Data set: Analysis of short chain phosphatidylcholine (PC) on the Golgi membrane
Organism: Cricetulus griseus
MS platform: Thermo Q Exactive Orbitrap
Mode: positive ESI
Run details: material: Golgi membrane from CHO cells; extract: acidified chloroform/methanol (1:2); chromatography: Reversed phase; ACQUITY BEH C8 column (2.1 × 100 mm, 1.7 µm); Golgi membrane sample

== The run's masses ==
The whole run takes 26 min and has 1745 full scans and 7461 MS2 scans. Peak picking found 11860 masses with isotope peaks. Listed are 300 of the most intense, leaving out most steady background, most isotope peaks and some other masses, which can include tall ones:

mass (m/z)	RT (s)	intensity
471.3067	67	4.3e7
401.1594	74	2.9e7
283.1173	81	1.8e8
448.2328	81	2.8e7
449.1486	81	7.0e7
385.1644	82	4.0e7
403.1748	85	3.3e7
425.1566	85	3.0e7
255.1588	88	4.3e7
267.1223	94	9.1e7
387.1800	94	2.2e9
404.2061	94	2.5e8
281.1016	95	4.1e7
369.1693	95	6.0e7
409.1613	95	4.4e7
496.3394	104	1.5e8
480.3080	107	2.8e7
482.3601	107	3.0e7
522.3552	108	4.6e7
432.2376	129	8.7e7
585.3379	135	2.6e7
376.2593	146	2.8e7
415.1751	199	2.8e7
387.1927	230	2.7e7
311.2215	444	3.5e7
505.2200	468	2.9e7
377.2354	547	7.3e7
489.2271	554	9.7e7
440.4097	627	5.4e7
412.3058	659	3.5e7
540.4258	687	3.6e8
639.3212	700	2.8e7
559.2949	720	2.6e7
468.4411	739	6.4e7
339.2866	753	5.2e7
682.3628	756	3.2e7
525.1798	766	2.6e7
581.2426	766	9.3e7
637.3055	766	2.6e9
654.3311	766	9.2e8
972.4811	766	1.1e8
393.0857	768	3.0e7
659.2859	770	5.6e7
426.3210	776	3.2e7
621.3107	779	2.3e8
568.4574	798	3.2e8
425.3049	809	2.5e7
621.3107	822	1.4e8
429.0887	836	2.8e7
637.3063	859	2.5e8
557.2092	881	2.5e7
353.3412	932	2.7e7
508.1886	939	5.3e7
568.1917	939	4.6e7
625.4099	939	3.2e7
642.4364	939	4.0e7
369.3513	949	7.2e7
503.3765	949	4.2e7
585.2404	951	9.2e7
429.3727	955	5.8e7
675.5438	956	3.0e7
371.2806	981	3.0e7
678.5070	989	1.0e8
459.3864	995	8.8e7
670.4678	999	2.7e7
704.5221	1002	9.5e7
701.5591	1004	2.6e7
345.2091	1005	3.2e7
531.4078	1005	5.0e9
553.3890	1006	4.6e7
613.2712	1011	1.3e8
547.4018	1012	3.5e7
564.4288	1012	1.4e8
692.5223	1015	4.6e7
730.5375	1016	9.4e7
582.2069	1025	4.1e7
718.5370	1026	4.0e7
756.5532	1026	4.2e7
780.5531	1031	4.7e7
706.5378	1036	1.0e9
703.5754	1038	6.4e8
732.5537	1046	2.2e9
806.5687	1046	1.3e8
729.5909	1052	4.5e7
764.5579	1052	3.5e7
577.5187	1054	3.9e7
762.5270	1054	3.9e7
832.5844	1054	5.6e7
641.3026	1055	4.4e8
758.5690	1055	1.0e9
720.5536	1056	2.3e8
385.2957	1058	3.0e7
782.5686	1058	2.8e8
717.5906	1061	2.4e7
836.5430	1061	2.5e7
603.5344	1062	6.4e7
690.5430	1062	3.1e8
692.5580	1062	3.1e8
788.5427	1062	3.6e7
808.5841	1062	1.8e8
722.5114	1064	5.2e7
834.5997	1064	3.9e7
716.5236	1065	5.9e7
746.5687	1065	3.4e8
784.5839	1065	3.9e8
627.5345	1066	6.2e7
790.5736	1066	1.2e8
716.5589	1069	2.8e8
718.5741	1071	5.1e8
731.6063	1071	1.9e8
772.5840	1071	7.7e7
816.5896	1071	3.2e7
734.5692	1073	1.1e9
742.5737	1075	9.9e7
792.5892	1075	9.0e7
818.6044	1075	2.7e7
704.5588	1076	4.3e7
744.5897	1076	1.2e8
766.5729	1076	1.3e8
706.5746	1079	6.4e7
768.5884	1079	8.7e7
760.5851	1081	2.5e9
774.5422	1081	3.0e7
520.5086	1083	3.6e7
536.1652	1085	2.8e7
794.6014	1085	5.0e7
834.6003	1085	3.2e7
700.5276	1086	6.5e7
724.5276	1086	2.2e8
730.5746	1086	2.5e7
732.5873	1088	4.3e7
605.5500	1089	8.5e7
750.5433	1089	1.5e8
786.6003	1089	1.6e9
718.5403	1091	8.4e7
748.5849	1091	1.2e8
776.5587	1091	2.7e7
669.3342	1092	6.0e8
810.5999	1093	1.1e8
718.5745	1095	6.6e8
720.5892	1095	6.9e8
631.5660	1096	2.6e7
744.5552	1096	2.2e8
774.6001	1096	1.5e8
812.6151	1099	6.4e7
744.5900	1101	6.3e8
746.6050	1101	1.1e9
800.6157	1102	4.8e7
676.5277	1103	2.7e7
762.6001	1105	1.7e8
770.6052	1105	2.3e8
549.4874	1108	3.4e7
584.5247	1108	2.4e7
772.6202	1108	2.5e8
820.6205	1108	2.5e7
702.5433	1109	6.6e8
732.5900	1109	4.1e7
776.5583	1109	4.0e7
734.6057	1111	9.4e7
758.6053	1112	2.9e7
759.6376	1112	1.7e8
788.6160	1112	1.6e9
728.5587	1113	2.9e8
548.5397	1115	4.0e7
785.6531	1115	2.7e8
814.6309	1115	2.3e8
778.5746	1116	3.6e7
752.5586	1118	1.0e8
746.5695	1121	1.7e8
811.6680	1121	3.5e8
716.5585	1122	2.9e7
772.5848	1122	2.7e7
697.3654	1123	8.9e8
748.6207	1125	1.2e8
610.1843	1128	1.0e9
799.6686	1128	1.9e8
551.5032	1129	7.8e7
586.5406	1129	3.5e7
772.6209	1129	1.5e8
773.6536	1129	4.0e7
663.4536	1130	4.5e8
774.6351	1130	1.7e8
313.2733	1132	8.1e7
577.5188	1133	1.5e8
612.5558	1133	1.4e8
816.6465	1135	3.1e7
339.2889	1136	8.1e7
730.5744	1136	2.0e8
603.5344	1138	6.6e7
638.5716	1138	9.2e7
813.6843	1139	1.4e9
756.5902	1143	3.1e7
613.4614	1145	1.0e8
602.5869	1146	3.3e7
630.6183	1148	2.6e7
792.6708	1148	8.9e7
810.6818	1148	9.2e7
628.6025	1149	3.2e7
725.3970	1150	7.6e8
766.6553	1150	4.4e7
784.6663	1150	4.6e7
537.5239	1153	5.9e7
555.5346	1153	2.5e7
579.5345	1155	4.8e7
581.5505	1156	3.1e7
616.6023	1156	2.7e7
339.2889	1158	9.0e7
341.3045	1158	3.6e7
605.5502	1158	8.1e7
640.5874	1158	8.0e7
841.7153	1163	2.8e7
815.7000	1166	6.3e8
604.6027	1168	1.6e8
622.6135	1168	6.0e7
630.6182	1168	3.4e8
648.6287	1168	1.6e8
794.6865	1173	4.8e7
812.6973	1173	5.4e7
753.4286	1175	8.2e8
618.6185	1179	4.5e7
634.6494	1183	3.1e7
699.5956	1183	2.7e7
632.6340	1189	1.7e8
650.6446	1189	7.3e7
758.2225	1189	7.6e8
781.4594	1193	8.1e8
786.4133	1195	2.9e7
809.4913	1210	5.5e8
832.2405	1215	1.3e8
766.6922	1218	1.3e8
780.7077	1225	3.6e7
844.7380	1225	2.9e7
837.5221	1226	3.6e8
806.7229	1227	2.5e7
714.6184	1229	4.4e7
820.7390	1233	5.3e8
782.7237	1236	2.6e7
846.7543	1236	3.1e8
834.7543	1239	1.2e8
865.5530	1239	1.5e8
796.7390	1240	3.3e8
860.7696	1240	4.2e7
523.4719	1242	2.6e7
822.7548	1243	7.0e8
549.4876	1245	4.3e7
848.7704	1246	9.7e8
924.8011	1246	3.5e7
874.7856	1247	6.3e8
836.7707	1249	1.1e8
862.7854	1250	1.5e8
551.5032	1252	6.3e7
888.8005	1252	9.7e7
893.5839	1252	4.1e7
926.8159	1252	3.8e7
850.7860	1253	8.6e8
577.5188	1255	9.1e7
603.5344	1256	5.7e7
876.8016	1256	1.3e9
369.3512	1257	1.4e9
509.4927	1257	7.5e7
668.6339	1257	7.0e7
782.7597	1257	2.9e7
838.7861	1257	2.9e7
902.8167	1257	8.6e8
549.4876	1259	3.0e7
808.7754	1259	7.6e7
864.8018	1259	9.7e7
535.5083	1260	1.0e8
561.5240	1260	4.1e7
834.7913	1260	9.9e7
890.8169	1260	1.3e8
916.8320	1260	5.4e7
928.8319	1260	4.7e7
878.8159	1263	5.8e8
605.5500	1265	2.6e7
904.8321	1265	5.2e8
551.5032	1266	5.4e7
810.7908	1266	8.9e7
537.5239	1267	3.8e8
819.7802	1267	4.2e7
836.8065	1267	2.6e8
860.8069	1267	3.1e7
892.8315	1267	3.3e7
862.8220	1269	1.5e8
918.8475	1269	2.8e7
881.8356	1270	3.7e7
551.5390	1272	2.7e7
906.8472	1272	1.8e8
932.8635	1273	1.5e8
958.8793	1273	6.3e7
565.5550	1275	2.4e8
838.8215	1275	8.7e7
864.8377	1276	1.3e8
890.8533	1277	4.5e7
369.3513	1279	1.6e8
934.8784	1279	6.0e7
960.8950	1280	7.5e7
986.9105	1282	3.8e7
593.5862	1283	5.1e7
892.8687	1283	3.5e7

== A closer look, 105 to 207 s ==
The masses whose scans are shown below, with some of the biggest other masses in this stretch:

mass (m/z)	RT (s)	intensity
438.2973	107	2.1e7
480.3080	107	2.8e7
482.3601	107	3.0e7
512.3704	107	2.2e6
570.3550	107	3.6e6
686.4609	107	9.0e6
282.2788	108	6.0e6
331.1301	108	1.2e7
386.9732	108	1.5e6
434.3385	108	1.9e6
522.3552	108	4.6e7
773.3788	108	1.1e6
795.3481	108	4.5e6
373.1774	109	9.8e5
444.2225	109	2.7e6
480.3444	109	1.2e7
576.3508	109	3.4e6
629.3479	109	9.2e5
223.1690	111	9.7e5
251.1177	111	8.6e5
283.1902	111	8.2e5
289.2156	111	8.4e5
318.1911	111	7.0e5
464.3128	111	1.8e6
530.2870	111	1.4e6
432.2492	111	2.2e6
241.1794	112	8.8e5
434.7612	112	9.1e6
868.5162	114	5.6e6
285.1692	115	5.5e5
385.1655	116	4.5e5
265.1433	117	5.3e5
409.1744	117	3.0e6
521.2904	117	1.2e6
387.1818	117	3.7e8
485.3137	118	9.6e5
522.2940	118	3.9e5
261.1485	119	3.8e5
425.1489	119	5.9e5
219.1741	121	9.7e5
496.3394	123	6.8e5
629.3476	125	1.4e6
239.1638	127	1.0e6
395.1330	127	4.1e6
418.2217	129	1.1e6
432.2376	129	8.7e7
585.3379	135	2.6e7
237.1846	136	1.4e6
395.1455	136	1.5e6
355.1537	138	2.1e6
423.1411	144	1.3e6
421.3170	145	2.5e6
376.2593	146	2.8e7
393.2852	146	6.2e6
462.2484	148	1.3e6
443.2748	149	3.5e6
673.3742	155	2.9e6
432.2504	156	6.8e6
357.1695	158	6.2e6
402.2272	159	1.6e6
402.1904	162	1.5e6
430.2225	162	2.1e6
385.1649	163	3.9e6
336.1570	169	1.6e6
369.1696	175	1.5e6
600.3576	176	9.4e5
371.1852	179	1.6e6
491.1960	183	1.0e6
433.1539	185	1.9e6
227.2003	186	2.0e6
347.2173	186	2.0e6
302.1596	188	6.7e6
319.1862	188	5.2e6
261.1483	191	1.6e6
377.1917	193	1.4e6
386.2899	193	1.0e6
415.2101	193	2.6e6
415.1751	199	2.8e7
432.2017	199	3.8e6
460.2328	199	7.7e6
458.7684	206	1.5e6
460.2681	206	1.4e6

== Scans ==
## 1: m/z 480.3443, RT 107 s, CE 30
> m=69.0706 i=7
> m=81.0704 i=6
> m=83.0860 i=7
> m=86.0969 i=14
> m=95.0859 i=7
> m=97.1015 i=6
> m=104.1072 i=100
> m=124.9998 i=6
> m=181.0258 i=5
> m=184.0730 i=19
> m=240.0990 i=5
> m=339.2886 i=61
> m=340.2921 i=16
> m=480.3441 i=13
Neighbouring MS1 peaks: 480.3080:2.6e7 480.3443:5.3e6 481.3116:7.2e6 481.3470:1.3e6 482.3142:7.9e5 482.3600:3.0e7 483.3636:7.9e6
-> Likely formula C24H50NO6P ([M+H]+, ion C24H51NO6P+). (p = 0.94) Class: Glycerophospholipids. The spectrum may be mixed.
Assigned peaks: 69.0706 C5H9+; 81.0704 C6H9+; 83.0860 C6H11+; 86.0969 C5H12N+; 95.0859 C7H11+; 97.1015 C7H13+; 104.1072 C5H14NO+; 124.9998 C2H6O4P+; 181.0258 C5H10O5P+; 184.0730 C5H15NO4P+; 480.3441 C24H51NO6P+ (precursor)

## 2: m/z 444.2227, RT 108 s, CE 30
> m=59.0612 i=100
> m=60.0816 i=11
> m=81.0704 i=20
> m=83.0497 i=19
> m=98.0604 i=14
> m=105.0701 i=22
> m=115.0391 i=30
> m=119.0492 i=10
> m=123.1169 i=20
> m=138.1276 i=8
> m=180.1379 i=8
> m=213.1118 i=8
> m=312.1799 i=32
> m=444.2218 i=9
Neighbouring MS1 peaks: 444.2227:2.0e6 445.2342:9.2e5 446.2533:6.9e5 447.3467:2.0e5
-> Small ions: 138.1276 C9H16N+, 115.0391 C5H7O3+, 105.0701 C8H9+, 98.0604 C5H8NO+, 83.0497 C5H7O+, 81.0704 C6H9+.

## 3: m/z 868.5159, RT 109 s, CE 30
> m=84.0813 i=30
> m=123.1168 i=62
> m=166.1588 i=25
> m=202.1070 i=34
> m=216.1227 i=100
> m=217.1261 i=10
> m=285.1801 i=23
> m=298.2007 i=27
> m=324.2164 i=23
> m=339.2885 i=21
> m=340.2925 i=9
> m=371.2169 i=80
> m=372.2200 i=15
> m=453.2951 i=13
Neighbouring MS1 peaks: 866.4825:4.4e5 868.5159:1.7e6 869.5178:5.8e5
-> Small ions: 166.1588 C11H20N+, 84.0813 C5H10N+. Commonly read as 84.0813 (lysine or pipecolate immonium), though other structures fit.

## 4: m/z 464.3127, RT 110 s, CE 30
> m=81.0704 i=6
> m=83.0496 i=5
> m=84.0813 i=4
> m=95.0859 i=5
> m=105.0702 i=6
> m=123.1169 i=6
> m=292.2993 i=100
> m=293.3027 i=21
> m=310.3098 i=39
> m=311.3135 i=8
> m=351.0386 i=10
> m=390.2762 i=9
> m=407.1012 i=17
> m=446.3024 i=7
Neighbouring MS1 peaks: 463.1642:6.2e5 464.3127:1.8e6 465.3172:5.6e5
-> The ion is C23H47NO6P+.

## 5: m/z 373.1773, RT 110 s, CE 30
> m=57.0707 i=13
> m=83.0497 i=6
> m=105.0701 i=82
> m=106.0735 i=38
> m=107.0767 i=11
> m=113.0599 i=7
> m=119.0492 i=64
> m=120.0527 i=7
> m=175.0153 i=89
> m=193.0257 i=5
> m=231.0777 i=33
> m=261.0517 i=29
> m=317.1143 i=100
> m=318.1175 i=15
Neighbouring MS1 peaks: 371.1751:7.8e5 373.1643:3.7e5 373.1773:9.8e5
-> Small ions: 113.0599 C6H9O2+, 105.0701 C8H9+, 83.0497 C5H7O+. Formula candidates: C23H26NaO3+ 0.08.

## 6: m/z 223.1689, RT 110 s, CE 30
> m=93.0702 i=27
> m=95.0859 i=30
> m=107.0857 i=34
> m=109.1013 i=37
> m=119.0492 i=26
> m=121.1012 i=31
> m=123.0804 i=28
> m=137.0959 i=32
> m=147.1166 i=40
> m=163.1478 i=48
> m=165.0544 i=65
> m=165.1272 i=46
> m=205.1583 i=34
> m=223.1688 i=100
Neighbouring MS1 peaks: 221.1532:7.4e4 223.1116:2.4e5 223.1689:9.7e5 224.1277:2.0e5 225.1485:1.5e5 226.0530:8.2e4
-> The ion is C14H23O2+. (p = 1.00).
Assigned peaks: 93.0702 C7H9+ loss of C7H14O2; 95.0859 C7H11+ loss of C7H12O2; 107.0857 C8H11+ loss of C6H12O2; 109.1013 C8H13+ loss of C6H10O2; 119.0492 C8H7O+; 121.1012 C9H13+ loss of C5H10O2; 123.0804 C8H11O+ loss of C6H12O; 137.0959 C9H13O+ loss of C5H10O; 147.1166 C11H15+ loss of C3H8O2; 163.1478 C12H19+ loss of C2H4O2; 165.1272 C11H17O+ loss of C3H6O; 205.1583 C14H21O+ loss of H2O; 223.1688 C14H23O2+ (precursor)

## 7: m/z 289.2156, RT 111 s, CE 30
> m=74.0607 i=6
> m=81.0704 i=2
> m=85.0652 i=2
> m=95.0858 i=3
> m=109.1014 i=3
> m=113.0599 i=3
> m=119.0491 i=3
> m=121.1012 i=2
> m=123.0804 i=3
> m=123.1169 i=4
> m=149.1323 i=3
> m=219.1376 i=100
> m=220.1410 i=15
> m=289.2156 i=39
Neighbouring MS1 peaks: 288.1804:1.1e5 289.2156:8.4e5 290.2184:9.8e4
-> Ion formula probably C19H29O2+. (p = 0.62).
Assigned peaks: 219.1376 C14H19O2+ loss of C5H10; 289.2156 C19H29O2+ (precursor)

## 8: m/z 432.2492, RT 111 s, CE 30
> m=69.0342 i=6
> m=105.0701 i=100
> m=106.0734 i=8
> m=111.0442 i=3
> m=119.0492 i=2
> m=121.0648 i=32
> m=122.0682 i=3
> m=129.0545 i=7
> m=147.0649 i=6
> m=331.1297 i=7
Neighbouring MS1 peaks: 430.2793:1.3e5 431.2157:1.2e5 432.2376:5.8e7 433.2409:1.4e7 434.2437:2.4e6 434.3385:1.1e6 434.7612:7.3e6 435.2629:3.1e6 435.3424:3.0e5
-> Formula candidates: C23H34N3O5+ 0.66. If right, neutral C23H33N3O5, [M+H]+. If C23H34N3O5+: peaks explained: 331.1297 C17H19N2O5+, 147.0649 C6H11O4+, 129.0545 C6H9O3+, 121.0648 C8H9O+, 105.0701 C8H9+, 69.0342 C4H5O+. The spectrum may be mixed.

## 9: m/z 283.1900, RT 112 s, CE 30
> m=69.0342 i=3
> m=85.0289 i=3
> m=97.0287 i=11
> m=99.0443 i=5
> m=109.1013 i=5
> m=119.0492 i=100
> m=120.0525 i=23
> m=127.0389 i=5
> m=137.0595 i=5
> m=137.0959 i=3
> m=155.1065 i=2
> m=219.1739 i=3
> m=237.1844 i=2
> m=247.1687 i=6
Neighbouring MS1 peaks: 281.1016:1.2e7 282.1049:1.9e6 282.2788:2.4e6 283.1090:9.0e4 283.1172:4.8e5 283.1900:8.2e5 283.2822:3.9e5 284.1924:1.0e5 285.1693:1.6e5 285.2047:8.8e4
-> Ion formula probably C16H27O4+. (p = 0.59) The spectrum may be mixed.
Assigned peaks: 97.0287 C5H5O2+ loss of C11H22O2; 99.0443 C5H7O2+ loss of C11H20O2; 109.1013 C8H13+ loss of C8H14O4; 119.0492 C8H7O+; 127.0389 C6H7O3+ loss of C10H20O; 137.0595 C8H9O2+ loss of C8H18O2

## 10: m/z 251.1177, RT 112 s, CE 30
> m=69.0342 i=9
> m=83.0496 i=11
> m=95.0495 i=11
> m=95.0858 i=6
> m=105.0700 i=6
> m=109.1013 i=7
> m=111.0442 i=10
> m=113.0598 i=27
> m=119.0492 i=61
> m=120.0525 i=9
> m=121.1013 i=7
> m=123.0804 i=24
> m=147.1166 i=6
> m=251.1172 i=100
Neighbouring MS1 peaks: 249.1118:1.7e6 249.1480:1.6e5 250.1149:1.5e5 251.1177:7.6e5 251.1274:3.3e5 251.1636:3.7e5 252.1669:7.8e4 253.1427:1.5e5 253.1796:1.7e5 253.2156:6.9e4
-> Small ions: 147.1166 C11H15+, 123.0804 C8H11O+, 121.1013 C9H13+, 113.0598 C6H9O2+, 109.1013 C8H13+, 105.0700 C8H9+, 95.0858 C7H11+, 95.0495 C6H7O+, 83.0496 C5H7O+, 69.0342 C4H5O+.

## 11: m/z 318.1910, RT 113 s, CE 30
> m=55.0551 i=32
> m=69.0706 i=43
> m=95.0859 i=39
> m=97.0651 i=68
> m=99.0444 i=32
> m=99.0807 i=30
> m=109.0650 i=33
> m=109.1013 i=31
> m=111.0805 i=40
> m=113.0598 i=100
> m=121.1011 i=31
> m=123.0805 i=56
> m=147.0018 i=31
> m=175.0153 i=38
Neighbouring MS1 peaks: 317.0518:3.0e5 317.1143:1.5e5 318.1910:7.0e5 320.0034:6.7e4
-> Likely formula C15H24O6 ([M+NH4]+, ion C15H28NO6+). (p = 0.84).
Assigned peaks: 55.0551 C4H7+; 69.0706 C5H9+; 95.0859 C7H11+; 97.0651 C6H9O+; 99.0444 C5H7O2+; 99.0807 C6H11O+; 109.0650 C7H9O+; 109.1013 C8H13+; 111.0805 C7H11O+; 113.0598 C6H9O2+; 121.1011 C9H13+ loss of C6H15NO6; 123.0805 C8H11O+ loss of C7H17NO5

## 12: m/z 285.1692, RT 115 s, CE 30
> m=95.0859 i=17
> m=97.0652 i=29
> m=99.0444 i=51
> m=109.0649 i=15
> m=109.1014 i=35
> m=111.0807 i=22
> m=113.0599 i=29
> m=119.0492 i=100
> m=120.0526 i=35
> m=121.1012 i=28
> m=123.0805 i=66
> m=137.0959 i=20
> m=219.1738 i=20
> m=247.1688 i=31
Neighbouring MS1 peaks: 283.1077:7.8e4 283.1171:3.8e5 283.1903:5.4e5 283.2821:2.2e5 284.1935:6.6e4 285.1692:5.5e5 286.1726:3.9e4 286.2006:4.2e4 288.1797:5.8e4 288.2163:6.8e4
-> Ion formula probably C15H25O5+. May be an in-source fragment. (p = 0.59).
Assigned peaks: 95.0859 C7H11+ loss of C8H14O5; 97.0652 C6H9O+ loss of C9H16O4; 99.0444 C5H7O2+ loss of C10H18O3; 109.0649 C7H9O+ loss of C8H16O4; 109.1014 C8H13+ loss of C7H12O5; 111.0807 C7H11O+ loss of C8H14O4; 113.0599 C6H9O2+ loss of C9H16O3; 119.0492 C8H7O+; 121.1012 C9H13+ loss of C6H12O5; 123.0805 C8H11O+ loss of C7H14O4; 137.0959 C9H13O+ loss of C6H12O4

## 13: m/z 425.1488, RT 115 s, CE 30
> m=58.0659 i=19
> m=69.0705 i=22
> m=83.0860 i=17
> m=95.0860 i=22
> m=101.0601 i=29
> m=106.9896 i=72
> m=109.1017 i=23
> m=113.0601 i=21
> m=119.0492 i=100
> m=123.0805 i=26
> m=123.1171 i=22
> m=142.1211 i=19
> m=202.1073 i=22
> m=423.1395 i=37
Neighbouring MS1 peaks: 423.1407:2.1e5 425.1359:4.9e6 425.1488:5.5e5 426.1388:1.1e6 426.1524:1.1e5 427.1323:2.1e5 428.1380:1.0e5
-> Small ions: 123.0805 C8H11O+, 113.0601 C6H9O2+, 109.1017 C8H13+, 101.0601 C5H9O2+, 95.0860 C7H11+, 83.0860 C6H11+, 69.0705 C5H9+. The spectrum may be mixed.

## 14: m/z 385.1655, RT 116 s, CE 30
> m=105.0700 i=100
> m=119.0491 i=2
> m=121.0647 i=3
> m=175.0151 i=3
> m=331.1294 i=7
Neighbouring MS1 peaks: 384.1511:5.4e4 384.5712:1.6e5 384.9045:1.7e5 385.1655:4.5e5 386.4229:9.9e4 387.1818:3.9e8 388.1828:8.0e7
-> Small ions: 105.0700 C8H9+. Formula candidates: C22H25O6+ 0.25.

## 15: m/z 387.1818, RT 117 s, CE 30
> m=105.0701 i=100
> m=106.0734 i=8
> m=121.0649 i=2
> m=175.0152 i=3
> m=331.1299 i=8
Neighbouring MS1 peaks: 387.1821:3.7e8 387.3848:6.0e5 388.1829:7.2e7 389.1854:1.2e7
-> Tentatively Cc1ccc(C2OC3COC(c4ccc(C)cc4)OC3C(C(O)CO)O2)cc1 or a related isomer (C22H26O6, [M+H]+). (p = 0.51).
Ranked candidates for C22H26O6 [M+H]+: Cc1ccc(C2OC3COC(c4ccc(C)cc4)OC3C(C(O)CO)O2)cc1 (0.36); Cc1ccc(C2OCC(C3OC(c4ccc(C)cc4)OC3C(O)CO)O2)cc1 (0.05); Cc1ccc(C2OCC(C(O)C(O)C3COC(c4ccc(C)cc4)O3)O2)cc1 (0.04); none of these (0.55)
Assigned peaks: 105.0701 C8H9+

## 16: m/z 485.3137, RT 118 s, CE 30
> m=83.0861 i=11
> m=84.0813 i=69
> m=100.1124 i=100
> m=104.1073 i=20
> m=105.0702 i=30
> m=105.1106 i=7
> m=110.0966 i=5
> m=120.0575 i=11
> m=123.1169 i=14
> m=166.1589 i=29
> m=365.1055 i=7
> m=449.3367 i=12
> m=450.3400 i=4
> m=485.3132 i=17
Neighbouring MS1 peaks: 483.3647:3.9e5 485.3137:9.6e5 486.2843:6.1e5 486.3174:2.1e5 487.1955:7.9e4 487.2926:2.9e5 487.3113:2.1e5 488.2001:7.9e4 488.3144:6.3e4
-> Small ions: 166.1589 C11H20N+, 110.0966 C7H12N+, 105.0702 C8H9+, 104.1073 C5H14NO+, 100.1124 C6H14N+, 84.0813 C5H10N+, 83.0861 C6H11+. Commonly read as 104.1073 (choline), 84.0813 (lysine or pipecolate immonium), though other structures fit. Formula candidates: C26H46ClN2O4+ 0.08.

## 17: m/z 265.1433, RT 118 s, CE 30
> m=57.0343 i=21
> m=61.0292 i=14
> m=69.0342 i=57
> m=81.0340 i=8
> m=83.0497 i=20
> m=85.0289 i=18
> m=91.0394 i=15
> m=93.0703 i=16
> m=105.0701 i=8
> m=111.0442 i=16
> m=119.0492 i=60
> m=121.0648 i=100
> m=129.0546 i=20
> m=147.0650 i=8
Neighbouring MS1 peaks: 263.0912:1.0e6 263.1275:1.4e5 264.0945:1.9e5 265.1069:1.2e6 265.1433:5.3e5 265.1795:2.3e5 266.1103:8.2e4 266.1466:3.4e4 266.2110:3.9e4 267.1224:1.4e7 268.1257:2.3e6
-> Ion formula probably C15H21O4+. (p = 0.85) The spectrum may be mixed.
Ranked candidates for C15H20O4 [M+H]+: COC1CCC2OC(c3ccc(C)cc3)OCC2O1 (in silico) (0.13); none of these (0.87)
Assigned peaks: 57.0343 C3H5O+; 61.0292 C2H5O2+; 69.0342 C4H5O+ loss of C11H16O3; 81.0340 C5H5O+ loss of C10H16O3; 83.0497 C5H7O+ loss of C10H14O3; 85.0289 C4H5O2+ loss of C11H16O2; 91.0394 C3H7O3+ loss of C12H14O; 93.0703 C7H9+ loss of C8H12O4; 105.0701 C8H9+ loss of C7H12O4; 111.0442 C6H7O2+ loss of C9H14O2; 119.0492 C8H7O+ loss of C7H14O3; 121.0648 C8H9O+ loss of C7H12O3; 129.0546 C6H9O3+ loss of C9H12O; 147.0650 C6H11O4+ loss of C9H10

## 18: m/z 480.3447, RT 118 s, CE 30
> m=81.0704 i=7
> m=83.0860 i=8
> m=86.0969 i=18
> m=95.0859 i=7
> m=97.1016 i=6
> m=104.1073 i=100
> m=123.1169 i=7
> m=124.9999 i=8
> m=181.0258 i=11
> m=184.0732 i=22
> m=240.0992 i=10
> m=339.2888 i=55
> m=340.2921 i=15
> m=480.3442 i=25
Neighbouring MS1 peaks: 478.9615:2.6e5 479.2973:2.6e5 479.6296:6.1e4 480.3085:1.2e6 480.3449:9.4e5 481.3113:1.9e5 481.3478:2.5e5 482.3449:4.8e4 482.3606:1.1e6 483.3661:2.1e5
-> Likely formula C24H50NO6P ([M+H]+, ion C24H51NO6P+). (p = 0.93) Class: Glycerophospholipids. The spectrum may be mixed.
Assigned peaks: 81.0704 C6H9+; 83.0860 C6H11+; 86.0969 C5H12N+; 95.0859 C7H11+; 97.1016 C7H13+; 104.1073 C5H14NO+; 124.9999 C2H6O4P+; 181.0258 C5H10O5P+; 184.0732 C5H15NO4P+; 240.0992 C8H19NO5P+; 339.2888 C21H39O3+; 480.3442 C24H51NO6P+ (precursor)

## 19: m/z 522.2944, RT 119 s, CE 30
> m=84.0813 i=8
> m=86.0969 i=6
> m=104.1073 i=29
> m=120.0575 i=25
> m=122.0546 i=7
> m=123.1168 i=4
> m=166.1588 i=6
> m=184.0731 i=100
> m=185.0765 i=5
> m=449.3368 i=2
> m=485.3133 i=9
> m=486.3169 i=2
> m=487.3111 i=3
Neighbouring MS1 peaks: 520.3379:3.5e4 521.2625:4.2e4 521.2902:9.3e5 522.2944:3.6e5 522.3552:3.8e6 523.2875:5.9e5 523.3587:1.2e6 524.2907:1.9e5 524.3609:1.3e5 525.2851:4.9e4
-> Small ions: 166.1588 C11H20N+, 104.1073 C5H14NO+, 86.0969 C5H12N+, 84.0813 C5H10N+. Commonly read as 104.1073 (choline), though other structures fit. Formula candidates: C23H45N3O8P+ 0.12. The spectrum may be mixed.

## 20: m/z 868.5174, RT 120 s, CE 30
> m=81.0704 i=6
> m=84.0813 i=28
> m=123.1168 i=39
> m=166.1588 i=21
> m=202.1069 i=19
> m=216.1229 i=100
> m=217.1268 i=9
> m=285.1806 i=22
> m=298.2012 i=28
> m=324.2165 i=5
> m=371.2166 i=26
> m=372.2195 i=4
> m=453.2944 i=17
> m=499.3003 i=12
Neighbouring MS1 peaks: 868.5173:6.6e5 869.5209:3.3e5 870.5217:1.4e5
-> Small ions: 166.1588 C11H20N+, 84.0813 C5H10N+, 81.0704 C6H9+. Commonly read as 84.0813 (lysine or pipecolate immonium), though other structures fit.

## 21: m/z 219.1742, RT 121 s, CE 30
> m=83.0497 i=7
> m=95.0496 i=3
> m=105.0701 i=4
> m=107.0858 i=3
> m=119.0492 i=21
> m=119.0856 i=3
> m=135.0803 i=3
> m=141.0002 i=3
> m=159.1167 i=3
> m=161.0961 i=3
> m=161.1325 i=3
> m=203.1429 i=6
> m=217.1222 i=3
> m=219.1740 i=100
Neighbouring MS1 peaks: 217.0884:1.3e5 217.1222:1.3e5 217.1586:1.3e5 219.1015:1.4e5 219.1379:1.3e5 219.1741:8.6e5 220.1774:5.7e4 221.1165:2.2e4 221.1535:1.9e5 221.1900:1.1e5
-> The ion is C15H23O+. (p = 1.00).
Assigned peaks: 83.0497 C5H7O+ loss of C10H16; 95.0496 C6H7O+ loss of C9H16; 105.0701 C8H9+ loss of C7H14O; 107.0858 C8H11+ loss of C7H12O; 119.0492 C8H7O+ loss of C7H16; 119.0856 C9H11+ loss of C6H12O; 135.0803 C9H11O+ loss of C6H12; 159.1167 C12H15+ loss of C3H8O; 161.0961 C11H13O+ loss of C4H10; 161.1325 C12H17+ loss of C3H6O; 203.1429 C14H19O+ loss of CH4; 219.1740 C15H23O+ (precursor)

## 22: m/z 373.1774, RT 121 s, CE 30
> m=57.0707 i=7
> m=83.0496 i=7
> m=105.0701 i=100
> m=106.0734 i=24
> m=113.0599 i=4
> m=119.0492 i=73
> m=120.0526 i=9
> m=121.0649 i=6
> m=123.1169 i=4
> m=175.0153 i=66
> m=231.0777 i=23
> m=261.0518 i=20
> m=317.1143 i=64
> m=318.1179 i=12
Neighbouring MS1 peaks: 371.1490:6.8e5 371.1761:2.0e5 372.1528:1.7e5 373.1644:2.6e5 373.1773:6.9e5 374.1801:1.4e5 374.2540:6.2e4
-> Small ions: 121.0649 C8H9O+, 105.0701 C8H9+, 83.0496 C5H7O+. Formula candidates: C23H26NaO3+ 0.11.

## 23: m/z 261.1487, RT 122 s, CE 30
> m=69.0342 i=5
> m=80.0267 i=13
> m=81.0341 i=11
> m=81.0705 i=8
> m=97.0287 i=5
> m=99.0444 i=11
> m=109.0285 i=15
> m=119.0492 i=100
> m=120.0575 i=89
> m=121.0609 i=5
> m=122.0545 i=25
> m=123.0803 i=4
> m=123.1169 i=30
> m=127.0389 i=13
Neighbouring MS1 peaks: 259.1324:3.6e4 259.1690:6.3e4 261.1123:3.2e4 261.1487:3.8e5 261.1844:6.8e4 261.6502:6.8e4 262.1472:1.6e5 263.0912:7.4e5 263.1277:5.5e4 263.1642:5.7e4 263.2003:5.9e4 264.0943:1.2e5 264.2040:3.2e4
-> Ion formula probably C16H21O3+. (p = 0.83).
Assigned peaks: 69.0342 C4H5O+ loss of C12H16O2; 80.0267 C5H4O+•; 81.0341 C5H5O+ loss of C11H16O2; 81.0705 C6H9+ loss of C10H12O3; 97.0287 C5H5O2+ loss of C11H16O; 99.0444 C5H7O2+ loss of C11H14O; 109.0285 C6H5O2+ loss of C10H16O; 119.0492 C8H7O+ loss of C8H14O2; 120.0575 C8H8O+•; 123.0803 C8H11O+ loss of C8H10O2; 127.0389 C6H7O3+ loss of C10H14

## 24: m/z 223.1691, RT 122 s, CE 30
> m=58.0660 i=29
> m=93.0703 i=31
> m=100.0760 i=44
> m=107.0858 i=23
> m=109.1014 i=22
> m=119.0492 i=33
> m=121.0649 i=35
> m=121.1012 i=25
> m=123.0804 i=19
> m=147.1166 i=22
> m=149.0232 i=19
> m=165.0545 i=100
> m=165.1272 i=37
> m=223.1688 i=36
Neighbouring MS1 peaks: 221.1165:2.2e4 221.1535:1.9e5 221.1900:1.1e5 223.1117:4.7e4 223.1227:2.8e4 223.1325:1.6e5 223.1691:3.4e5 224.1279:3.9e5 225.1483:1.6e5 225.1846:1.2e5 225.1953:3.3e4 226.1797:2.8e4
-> Likely formula C14H22O2 ([M+H]+, ion C14H23O2+). (p = 0.88).
Assigned peaks: 93.0703 C7H9+ loss of C7H14O2; 107.0858 C8H11+ loss of C6H12O2; 109.1014 C8H13+ loss of C6H10O2; 119.0492 C8H7O+; 121.0649 C8H9O+ loss of C6H14O; 121.1012 C9H13+ loss of C5H10O2; 123.0804 C8H11O+ loss of C6H12O; 147.1166 C11H15+ loss of C3H8O2; 165.1272 C11H17O+ loss of C3H6O; 223.1688 C14H23O2+ (precursor)

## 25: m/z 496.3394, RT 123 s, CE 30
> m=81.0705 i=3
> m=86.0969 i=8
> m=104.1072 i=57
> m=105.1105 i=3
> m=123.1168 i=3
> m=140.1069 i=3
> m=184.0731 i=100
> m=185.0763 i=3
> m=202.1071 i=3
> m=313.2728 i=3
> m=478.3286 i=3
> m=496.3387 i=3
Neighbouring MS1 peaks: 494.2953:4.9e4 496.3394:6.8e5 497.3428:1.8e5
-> Lipid: LPC 16:0 (C24H50NO7P, [M+H]+).
Assigned peaks: 86.0969 C5H12N+; 104.1072 C5H14NO+; 184.0731 C5H15NO4P+; 496.3387 C24H51NO7P+ (precursor)

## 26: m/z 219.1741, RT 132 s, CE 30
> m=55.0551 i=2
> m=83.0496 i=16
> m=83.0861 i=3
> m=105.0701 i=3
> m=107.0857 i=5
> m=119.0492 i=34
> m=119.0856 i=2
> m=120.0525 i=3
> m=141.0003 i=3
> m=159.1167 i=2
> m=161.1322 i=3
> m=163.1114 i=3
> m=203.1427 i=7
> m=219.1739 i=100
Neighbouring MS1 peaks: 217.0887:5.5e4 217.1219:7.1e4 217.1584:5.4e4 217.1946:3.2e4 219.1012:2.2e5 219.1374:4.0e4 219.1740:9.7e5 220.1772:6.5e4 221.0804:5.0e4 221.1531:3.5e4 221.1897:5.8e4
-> The ion is C15H23O+. (p = 1.00).
Assigned peaks: 55.0551 C4H7+ loss of C11H16O; 83.0496 C5H7O+ loss of C10H16; 83.0861 C6H11+ loss of C9H12O; 105.0701 C8H9+ loss of C7H14O; 107.0857 C8H11+ loss of C7H12O; 119.0492 C8H7O+ loss of C7H16; 119.0856 C9H11+ loss of C6H12O; 159.1167 C12H15+ loss of C3H8O; 161.1322 C12H17+ loss of C3H6O; 163.1114 C11H15O+ loss of C4H8; 203.1427 C14H19O+ loss of CH4; 219.1739 C15H23O+ (precursor)

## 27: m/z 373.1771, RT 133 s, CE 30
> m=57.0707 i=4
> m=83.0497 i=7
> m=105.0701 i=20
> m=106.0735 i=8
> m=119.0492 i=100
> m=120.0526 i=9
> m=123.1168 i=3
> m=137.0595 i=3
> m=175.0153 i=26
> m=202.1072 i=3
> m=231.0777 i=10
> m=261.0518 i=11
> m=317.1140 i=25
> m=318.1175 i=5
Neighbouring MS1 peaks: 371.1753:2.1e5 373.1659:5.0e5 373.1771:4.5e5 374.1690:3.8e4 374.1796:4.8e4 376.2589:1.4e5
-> Small ions: 105.0701 C8H9+, 83.0497 C5H7O+. The spectrum may be mixed.

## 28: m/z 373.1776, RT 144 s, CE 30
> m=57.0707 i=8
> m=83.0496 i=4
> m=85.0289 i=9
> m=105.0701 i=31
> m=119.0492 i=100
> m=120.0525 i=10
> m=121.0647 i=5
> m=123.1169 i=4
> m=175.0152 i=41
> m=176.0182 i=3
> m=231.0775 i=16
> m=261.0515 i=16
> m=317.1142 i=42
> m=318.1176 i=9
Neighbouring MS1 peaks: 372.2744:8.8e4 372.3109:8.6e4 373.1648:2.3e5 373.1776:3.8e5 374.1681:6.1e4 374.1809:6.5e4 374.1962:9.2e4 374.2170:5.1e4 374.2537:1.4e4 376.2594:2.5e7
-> Small ions: 105.0701 C8H9+, 85.0289 C4H5O2+.

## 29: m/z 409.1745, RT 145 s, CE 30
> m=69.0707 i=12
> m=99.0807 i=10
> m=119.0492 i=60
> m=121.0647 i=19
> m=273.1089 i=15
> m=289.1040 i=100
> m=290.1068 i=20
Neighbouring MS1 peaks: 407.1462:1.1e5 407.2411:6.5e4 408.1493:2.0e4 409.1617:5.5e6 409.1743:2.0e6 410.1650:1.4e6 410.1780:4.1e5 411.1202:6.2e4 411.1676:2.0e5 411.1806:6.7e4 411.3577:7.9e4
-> Small ions: 121.0647 C8H9O+, 99.0807 C6H11O+. The spectrum may be mixed.

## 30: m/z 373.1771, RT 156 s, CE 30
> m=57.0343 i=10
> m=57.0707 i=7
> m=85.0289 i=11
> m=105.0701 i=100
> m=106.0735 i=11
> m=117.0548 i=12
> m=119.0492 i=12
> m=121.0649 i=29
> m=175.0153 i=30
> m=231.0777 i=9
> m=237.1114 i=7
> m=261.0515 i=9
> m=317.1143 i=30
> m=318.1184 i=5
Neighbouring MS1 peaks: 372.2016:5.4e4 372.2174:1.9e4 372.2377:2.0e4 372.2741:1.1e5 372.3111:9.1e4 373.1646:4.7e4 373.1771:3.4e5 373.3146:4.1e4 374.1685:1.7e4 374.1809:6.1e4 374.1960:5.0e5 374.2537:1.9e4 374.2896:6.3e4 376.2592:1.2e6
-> Precursor loses C4H8 to 317.1143. Small ions: 121.0649 C8H9O+, 117.0548 C5H9O3+, 105.0701 C8H9+, 85.0289 C4H5O2+.

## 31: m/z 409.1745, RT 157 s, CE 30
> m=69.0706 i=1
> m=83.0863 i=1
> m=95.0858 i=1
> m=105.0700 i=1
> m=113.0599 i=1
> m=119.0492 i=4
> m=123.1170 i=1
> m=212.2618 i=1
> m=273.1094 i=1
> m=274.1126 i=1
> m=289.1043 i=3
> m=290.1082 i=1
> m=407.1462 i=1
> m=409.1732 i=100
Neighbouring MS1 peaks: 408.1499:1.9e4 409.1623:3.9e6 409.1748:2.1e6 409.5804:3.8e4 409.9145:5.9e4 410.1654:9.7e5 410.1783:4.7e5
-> Small ions: 113.0599 C6H9O2+, 105.0700 C8H9+, 95.0858 C7H11+, 83.0863 C6H11+, 69.0706 C5H9+. The spectrum may be mixed.

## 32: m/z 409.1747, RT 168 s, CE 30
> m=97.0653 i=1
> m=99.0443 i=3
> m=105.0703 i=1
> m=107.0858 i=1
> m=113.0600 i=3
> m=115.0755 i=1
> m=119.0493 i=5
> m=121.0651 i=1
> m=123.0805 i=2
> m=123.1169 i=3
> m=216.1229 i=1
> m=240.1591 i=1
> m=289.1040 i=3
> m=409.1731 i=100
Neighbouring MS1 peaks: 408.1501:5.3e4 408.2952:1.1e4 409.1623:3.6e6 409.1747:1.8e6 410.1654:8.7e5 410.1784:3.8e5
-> Small ions: 123.0805 C8H11O+, 121.0651 C8H9O+, 115.0755 C6H11O2+, 113.0600 C6H9O2+, 107.0858 C8H11+, 105.0703 C8H9+, 99.0443 C5H7O2+, 97.0653 C6H9O+. The spectrum may be mixed.

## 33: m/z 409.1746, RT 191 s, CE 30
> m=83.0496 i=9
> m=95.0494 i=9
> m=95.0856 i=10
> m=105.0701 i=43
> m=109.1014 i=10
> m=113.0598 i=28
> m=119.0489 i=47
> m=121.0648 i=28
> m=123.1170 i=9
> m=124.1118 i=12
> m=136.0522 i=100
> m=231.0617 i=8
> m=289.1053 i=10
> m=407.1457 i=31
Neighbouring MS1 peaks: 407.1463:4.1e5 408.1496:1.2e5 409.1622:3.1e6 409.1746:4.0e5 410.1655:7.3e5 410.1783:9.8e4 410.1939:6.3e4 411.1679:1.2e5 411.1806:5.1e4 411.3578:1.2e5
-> Small ions: 124.1118 C8H14N+, 121.0648 C8H9O+, 113.0598 C6H9O2+, 109.1014 C8H13+, 105.0701 C8H9+, 95.0856 C7H11+, 95.0494 C6H7O+, 83.0496 C5H7O+. The spectrum may be mixed.

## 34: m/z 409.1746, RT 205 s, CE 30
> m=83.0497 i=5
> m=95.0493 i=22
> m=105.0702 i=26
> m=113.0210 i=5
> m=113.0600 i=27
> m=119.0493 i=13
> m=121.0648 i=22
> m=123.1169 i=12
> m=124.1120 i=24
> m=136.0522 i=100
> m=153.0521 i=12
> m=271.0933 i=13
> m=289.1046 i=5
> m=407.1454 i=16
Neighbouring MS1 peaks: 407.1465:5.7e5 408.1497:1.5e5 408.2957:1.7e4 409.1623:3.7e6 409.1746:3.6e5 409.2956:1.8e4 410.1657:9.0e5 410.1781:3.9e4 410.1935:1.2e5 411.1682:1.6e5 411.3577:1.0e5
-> Small ions: 124.1120 C8H14N+, 121.0648 C8H9O+, 113.0600 C6H9O2+, 105.0702 C8H9+, 95.0493 C6H7O+, 83.0497 C5H7O+. The spectrum may be mixed.

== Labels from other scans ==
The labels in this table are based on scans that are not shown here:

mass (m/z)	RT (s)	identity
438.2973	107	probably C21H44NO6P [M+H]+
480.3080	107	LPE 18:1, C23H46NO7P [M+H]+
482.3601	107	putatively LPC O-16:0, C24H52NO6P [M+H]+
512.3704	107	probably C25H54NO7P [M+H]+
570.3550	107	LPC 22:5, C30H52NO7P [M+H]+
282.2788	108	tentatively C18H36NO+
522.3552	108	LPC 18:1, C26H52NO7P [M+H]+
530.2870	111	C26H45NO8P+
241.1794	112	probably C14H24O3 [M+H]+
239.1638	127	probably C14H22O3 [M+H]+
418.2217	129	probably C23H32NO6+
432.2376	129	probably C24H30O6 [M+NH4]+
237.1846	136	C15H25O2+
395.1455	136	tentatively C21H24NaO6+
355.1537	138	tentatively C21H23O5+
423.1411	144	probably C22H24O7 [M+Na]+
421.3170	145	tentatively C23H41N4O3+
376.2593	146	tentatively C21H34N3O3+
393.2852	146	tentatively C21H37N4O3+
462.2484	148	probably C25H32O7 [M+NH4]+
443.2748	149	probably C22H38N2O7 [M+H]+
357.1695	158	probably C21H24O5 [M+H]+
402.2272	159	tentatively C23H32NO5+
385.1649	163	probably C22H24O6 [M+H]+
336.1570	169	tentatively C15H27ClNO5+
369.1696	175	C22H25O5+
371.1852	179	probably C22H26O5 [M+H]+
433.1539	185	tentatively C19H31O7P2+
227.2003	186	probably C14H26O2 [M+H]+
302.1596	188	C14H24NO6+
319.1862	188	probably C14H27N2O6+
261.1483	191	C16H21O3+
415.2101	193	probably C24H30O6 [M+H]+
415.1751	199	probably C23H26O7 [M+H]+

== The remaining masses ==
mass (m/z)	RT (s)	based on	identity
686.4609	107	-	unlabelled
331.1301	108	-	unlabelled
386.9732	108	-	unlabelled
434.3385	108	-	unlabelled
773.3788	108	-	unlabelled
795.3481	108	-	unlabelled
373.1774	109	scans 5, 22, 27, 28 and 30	unlabelled
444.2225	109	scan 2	unlabelled
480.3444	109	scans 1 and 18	probably C24H50NO6P [M+H]+ (the spectrum may be mixed)
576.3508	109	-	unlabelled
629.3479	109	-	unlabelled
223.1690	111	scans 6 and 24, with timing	probably [M+H-H2O]+ of the molecule that gives 241.1794 (C14H24O3)
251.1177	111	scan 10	unlabelled
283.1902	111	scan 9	tentatively C16H27O4+ (the spectrum may be mixed)
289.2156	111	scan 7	tentatively C19H29O2+
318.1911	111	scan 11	probably C15H24O6 [M+NH4]+
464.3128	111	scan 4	probably C23H47NO6P+
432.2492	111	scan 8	unlabelled
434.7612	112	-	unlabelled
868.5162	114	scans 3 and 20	unlabelled
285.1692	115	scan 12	tentatively C15H25O5+
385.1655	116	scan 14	unlabelled
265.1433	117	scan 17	tentatively C15H21O4+ (the spectrum may be mixed)
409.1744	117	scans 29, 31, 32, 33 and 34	unlabelled
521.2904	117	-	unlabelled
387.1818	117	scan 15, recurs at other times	tentatively Cc1ccc(C2OC3COC(c4ccc(C)cc4)OC3C(C(O)CO)O2)cc1 or an isomer, C22H26O6 [M+H]+ (perhaps background, or a peak's tail)
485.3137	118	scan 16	unlabelled
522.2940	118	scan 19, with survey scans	probably an isotope peak of 521.2904
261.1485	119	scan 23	tentatively C16H21O3+
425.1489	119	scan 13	unlabelled
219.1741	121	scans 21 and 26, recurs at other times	C15H23O+ (perhaps background, or a peak's tail)
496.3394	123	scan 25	LPC 16:0, C24H50NO7P [M+H]+
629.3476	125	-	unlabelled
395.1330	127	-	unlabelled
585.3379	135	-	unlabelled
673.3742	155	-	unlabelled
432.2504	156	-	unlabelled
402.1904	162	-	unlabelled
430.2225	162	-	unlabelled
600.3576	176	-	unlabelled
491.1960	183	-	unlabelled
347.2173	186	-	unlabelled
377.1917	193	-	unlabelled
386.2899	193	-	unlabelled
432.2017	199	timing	probably [M+NH4]+ of the molecule that gives 415.1751 (C23H26O7)
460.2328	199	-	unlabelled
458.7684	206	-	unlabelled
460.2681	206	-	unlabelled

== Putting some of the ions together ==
- At 112 s, 2 masses probably come from one molecule, C14H24O3: 241.1794 [M+H]+ and 223.1690 [M+H-H2O]+.
- At 199 s, 2 masses probably come from one molecule, C23H26O7: 415.1751 [M+H]+ and 432.2017 [M+NH4]+.